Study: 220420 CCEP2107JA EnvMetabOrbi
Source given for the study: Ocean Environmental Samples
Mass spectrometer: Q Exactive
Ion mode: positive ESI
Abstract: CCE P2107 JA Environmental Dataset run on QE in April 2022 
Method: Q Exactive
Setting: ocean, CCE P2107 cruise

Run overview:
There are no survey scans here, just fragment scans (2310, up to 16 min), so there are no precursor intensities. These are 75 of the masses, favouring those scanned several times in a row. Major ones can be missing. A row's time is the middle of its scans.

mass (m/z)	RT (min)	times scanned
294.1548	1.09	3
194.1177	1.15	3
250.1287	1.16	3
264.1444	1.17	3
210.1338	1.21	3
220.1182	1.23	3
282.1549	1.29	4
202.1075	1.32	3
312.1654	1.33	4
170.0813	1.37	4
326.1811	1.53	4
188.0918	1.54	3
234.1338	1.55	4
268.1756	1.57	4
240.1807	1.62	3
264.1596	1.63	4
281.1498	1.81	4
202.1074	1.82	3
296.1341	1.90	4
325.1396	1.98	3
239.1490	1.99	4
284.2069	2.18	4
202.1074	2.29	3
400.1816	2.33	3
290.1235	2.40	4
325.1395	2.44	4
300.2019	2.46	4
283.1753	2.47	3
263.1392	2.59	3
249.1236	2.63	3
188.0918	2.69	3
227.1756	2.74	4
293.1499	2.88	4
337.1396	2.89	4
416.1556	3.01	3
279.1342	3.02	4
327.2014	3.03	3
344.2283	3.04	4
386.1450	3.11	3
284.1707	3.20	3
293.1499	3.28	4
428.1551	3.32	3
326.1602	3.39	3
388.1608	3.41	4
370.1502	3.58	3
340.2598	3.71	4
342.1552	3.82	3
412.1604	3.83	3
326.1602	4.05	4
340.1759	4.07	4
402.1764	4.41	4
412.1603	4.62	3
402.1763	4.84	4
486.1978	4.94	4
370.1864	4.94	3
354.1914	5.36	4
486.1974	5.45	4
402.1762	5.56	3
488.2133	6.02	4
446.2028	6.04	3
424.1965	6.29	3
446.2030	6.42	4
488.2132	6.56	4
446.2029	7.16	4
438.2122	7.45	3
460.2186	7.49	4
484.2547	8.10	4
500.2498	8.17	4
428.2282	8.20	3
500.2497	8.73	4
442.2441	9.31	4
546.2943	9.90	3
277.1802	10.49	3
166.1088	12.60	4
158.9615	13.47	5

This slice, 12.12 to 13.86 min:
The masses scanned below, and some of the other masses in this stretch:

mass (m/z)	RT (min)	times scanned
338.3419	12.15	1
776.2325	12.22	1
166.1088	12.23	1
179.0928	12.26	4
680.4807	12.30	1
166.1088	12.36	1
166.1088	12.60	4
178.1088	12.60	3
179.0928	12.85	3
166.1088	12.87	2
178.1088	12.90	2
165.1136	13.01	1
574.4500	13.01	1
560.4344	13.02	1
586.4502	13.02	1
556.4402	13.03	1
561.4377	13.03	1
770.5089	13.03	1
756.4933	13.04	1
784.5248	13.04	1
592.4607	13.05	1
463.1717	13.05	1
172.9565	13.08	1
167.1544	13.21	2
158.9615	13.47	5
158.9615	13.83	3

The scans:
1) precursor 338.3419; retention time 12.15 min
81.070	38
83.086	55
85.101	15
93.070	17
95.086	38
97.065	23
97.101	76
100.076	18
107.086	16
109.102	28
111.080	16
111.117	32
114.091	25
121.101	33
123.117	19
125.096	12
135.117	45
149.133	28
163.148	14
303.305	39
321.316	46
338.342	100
C22H44NO+; most likely C22H43NO as [M+H]+. No structure assigned. Class: Fatty Acyls.
Annotated peaks: 81.070 C6H9+; 83.086 C6H11+; 85.101 C6H13+; 93.070 C7H9+; 95.086 C7H11+; 97.065 C6H9O+; 97.101 C7H13+; 100.076 C5H10NO+; 107.086 C8H11+; 109.102 C8H13+; 111.080 C7H11O+; 111.117 C8H15+; 114.091 C6H12NO+; 121.101 C9H13+; 123.117 C9H15+; 125.096 C8H13O+; 135.117 C10H15+; 149.133 C11H17+; 163.148 C12H19+; 303.305 C22H39+ (loss of H2O + NH3); 321.316 C22H41O+ (loss of NH3); 338.342 precursor

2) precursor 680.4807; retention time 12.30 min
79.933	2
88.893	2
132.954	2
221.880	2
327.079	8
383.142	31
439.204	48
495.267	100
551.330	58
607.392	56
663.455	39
Likely Tris(2,4-di-tert-butylphenyl)phosphate, CC(C)(C)c1ccc(OP(=O)(Oc2ccc(C(C)(C)C)cc2C(C)(C)C)Oc2ccc(C(C)(C)C)cc2C(C)(C)C)c(C(C)(C)C)c1 (C42H63O4P, [M+NH4]+). Class: Organic phosphoric acids and derivatives.
Annotated peaks: 327.079 C18H16O4P+; 383.142 C22H24O4P+; 439.204 C26H32O4P+; 495.267 C30H40O4P+; 551.330 C34H48O4P+; 607.392 C38H56O4P+ (loss of C4H11N); 663.455 C42H64O4P+ (loss of NH3)
Chance of each structure for C42H63O4P [M+NH4]+: Tris(2,4-di-tert-butylphenyl)phosphate, CC(C)(C)c1ccc(OP(=O)(Oc2ccc(C(C)(C)C)cc2C(C)(C)C)Oc2ccc(C(C)(C)C)cc2C(C)(C)C)c(C(C)(C)C)c1 (0.84); not listed (0.16)

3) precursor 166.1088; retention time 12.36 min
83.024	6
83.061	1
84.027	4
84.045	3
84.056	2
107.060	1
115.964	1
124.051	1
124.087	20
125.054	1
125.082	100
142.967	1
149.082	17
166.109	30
Ion formula C7H12N5+; adduct and structure open.
Annotated peaks: 124.087 C6H10N3+ (loss of CH2N2); 125.082 C5H9N4+ (loss of C2H3N); 149.082 C7H9N4+ (loss of NH3); 166.109 precursor

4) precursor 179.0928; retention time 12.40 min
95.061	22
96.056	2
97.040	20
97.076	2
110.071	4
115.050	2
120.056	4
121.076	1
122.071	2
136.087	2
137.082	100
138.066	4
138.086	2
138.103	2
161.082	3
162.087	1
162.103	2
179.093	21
Ion formula C8H11N4O+; adduct and structure open.
Annotated peaks: 95.061 C5H7N2+ (loss of C3H4N2O); 97.040 C4H5N2O+ (loss of C4H6N2); 120.056 C6H6N3+ (loss of C2H5NO); 137.082 C6H9N4+ (loss of C2H2O); 138.066 C6H8N3O+ (loss of C2H3N); 179.093 precursor

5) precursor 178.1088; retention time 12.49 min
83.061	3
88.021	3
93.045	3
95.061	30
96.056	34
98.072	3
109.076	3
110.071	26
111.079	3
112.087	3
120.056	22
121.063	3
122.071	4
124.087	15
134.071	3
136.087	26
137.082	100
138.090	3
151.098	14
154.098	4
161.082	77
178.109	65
Ion formula C8H12N5+; adduct and structure open.
Annotated peaks: 95.061 C5H7N2+ (loss of C3H5N3); 96.056 C4H6N3+ (loss of C4H6N2); 110.071 C5H8N3+ (loss of C3H4N2); 120.056 C6H6N3+ (loss of C2H6N2); 124.087 C6H10N3+ (loss of C2H2N2); 136.087 C7H10N3+ (loss of CH2N2); 137.082 C6H9N4+ (loss of C2H3N); 151.098 C7H11N4+ (loss of HCN); 161.082 C8H9N4+ (loss of NH3); 178.109 precursor

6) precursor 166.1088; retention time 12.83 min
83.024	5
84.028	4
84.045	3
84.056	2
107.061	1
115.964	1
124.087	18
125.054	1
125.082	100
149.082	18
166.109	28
Ion formula C7H12N5+; adduct and structure open.
Annotated peaks: 124.087 C6H10N3+ (loss of CH2N2); 125.082 C5H9N4+ (loss of C2H3N); 149.082 C7H9N4+ (loss of NH3); 166.109 precursor

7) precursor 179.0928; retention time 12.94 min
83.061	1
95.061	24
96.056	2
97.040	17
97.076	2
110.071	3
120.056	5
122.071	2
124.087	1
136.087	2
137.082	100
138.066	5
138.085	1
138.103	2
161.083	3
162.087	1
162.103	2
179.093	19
Ion formula C8H11N4O+; adduct and structure open.
Annotated peaks: 95.061 C5H7N2+ (loss of C3H4N2O); 97.040 C4H5N2O+ (loss of C4H6N2); 120.056 C6H6N3+ (loss of C2H5NO); 137.082 C6H9N4+ (loss of C2H2O); 138.066 C6H8N3O+ (loss of C2H3N); 179.093 precursor

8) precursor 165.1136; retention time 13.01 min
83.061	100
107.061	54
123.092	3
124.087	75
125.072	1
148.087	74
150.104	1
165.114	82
Ion formula C8H13N4+; adduct and structure open.
Annotated peaks: 83.061 C4H7N2+ (loss of C4H6N2); 107.061 C6H7N2+ (loss of C2H6N2); 124.087 C6H10N3+ (loss of C2H3N); 148.087 C8H10N3+ (loss of NH3); 165.114 precursor

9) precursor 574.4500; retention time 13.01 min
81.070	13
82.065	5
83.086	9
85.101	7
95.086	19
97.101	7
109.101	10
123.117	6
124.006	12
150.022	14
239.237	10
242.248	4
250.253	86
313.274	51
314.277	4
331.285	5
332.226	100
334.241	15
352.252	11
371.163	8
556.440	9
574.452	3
Ion formula C32H64NO5S+; adduct and structure open. Class: Fatty Acyls.
Annotated peaks: 81.070 C6H9+; 82.065 C5H8N+; 83.086 C6H11+; 85.101 C6H13+; 95.086 C7H11+; 97.101 C7H13+; 109.101 C8H13+; 123.117 C9H15+; 124.006 C2H6NO3S+; 150.022 C4H8NO3S+; 239.237 C16H31O+; 242.248 C15H32NO+; 250.253 C17H32N+; 313.274 C19H37O3+; 331.285 C19H39O4+; 332.226 C17H34NO3S+; 334.241 C17H36NO3S+; 352.252 C17H38NO4S+; 556.440 C32H62NO4S+ (loss of H2O); 574.452 precursor

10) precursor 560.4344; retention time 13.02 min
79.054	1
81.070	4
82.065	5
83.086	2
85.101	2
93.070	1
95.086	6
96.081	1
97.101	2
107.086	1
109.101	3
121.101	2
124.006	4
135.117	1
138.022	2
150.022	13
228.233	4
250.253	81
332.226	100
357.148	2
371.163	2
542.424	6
Tentatively CCCCCCCCCCCCC=CC(O)C(CS(=O)(=O)O)NC(=O)CCCCCCCCCCCCC or a related isomer (C31H61NO5S, [M+H]+). Class: Fatty Acyls.
Annotated peaks: 81.070 C6H9+; 82.065 C5H8N+; 95.086 C7H11+; 124.006 C2H6NO3S+; 150.022 C4H8NO3S+; 228.233 C14H30NO+; 250.253 C17H32N+; 332.226 C17H34NO3S+; 542.424 C31H60NO4S+ (loss of H2O)

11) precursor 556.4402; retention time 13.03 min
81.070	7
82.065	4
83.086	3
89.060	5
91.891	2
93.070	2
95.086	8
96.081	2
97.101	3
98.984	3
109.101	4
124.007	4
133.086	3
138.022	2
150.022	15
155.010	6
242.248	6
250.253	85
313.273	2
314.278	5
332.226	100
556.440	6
Tentative composition C32H62NO4S+.
Annotated peaks: 81.070 C6H9+; 82.065 C5H8N+; 95.086 C7H11+; 150.022 C4H8NO3S+; 242.248 C15H32NO+; 250.253 C17H32N+; 332.226 C17H34NO3S+; 556.440 precursor

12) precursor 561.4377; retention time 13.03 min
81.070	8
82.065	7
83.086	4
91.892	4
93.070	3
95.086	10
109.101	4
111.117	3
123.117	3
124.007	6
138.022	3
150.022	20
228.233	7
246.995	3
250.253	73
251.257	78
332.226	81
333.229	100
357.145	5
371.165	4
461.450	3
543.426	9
Ion formula C31H62NO5S+; adduct and structure open. The selected precursor is its M+1 isotope peak.

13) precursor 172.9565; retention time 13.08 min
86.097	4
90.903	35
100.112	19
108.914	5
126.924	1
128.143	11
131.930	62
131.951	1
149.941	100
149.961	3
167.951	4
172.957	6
Likely inorganic or metal-containing ion.

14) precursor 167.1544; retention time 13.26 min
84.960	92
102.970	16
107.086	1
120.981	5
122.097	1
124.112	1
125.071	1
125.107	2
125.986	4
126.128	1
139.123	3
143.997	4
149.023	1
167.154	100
Tentative composition C10H19N2+. The call may need more than this one scan. Some main peaks are unassigned, so the spectrum may be mixed.

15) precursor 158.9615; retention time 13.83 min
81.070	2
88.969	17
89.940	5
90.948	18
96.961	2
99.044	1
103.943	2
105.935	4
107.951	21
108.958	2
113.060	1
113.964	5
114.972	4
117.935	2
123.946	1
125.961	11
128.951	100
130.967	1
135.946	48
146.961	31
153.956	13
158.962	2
Likely salt cluster ion.

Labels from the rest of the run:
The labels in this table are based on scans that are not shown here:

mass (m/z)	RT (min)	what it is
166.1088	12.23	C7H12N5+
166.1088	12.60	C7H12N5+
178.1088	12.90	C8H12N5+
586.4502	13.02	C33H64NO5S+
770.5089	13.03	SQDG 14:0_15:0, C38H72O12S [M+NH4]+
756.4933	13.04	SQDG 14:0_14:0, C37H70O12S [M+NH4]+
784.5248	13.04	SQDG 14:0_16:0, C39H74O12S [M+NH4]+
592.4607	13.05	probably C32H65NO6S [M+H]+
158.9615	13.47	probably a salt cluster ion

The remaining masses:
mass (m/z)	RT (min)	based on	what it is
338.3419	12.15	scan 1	probably C22H43NO [M+H]+
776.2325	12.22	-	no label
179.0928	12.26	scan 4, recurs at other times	C8H11N4O+ (perhaps background, or a peak's tail)
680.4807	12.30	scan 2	likely Tris(2,4-di-tert-butylphenyl)phosphate, C42H63O4P [M+NH4]+, usually a lab contaminant
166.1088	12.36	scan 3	C7H12N5+
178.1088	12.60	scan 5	C8H12N5+
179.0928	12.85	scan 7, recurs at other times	C8H11N4O+ (perhaps background, or a peak's tail)
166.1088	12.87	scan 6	C7H12N5+
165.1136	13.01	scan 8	C8H13N4+
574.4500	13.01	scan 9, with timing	probably [M+H-H2O]+ of the molecule that gives 592.4607 (C32H65NO6S)
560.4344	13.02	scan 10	tentatively CCCCCCCCCCCCC=CC(O)C(CS(=O)(=O)O)NC(=O)CCCCCCCCCCCCC or an isomer, C31H61NO5S [M+H]+
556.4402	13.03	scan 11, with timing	probably [M+H-2H2O]+ of the molecule that gives 592.4607 (C32H65NO6S)
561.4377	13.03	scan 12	perhaps an isotope peak of C31H62NO5S+
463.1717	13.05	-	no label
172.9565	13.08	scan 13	probably an inorganic or metal-containing ion
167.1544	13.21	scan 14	tentatively C10H19N2+ (the spectrum may be mixed)
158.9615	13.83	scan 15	probably a salt cluster ion

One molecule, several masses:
- At 13.05 min, 3 masses probably come from one molecule, C32H65NO6S: 592.4607 [M+H]+, 574.4500 [M+H-H2O]+ and 556.4402 [M+H-2H2O]+.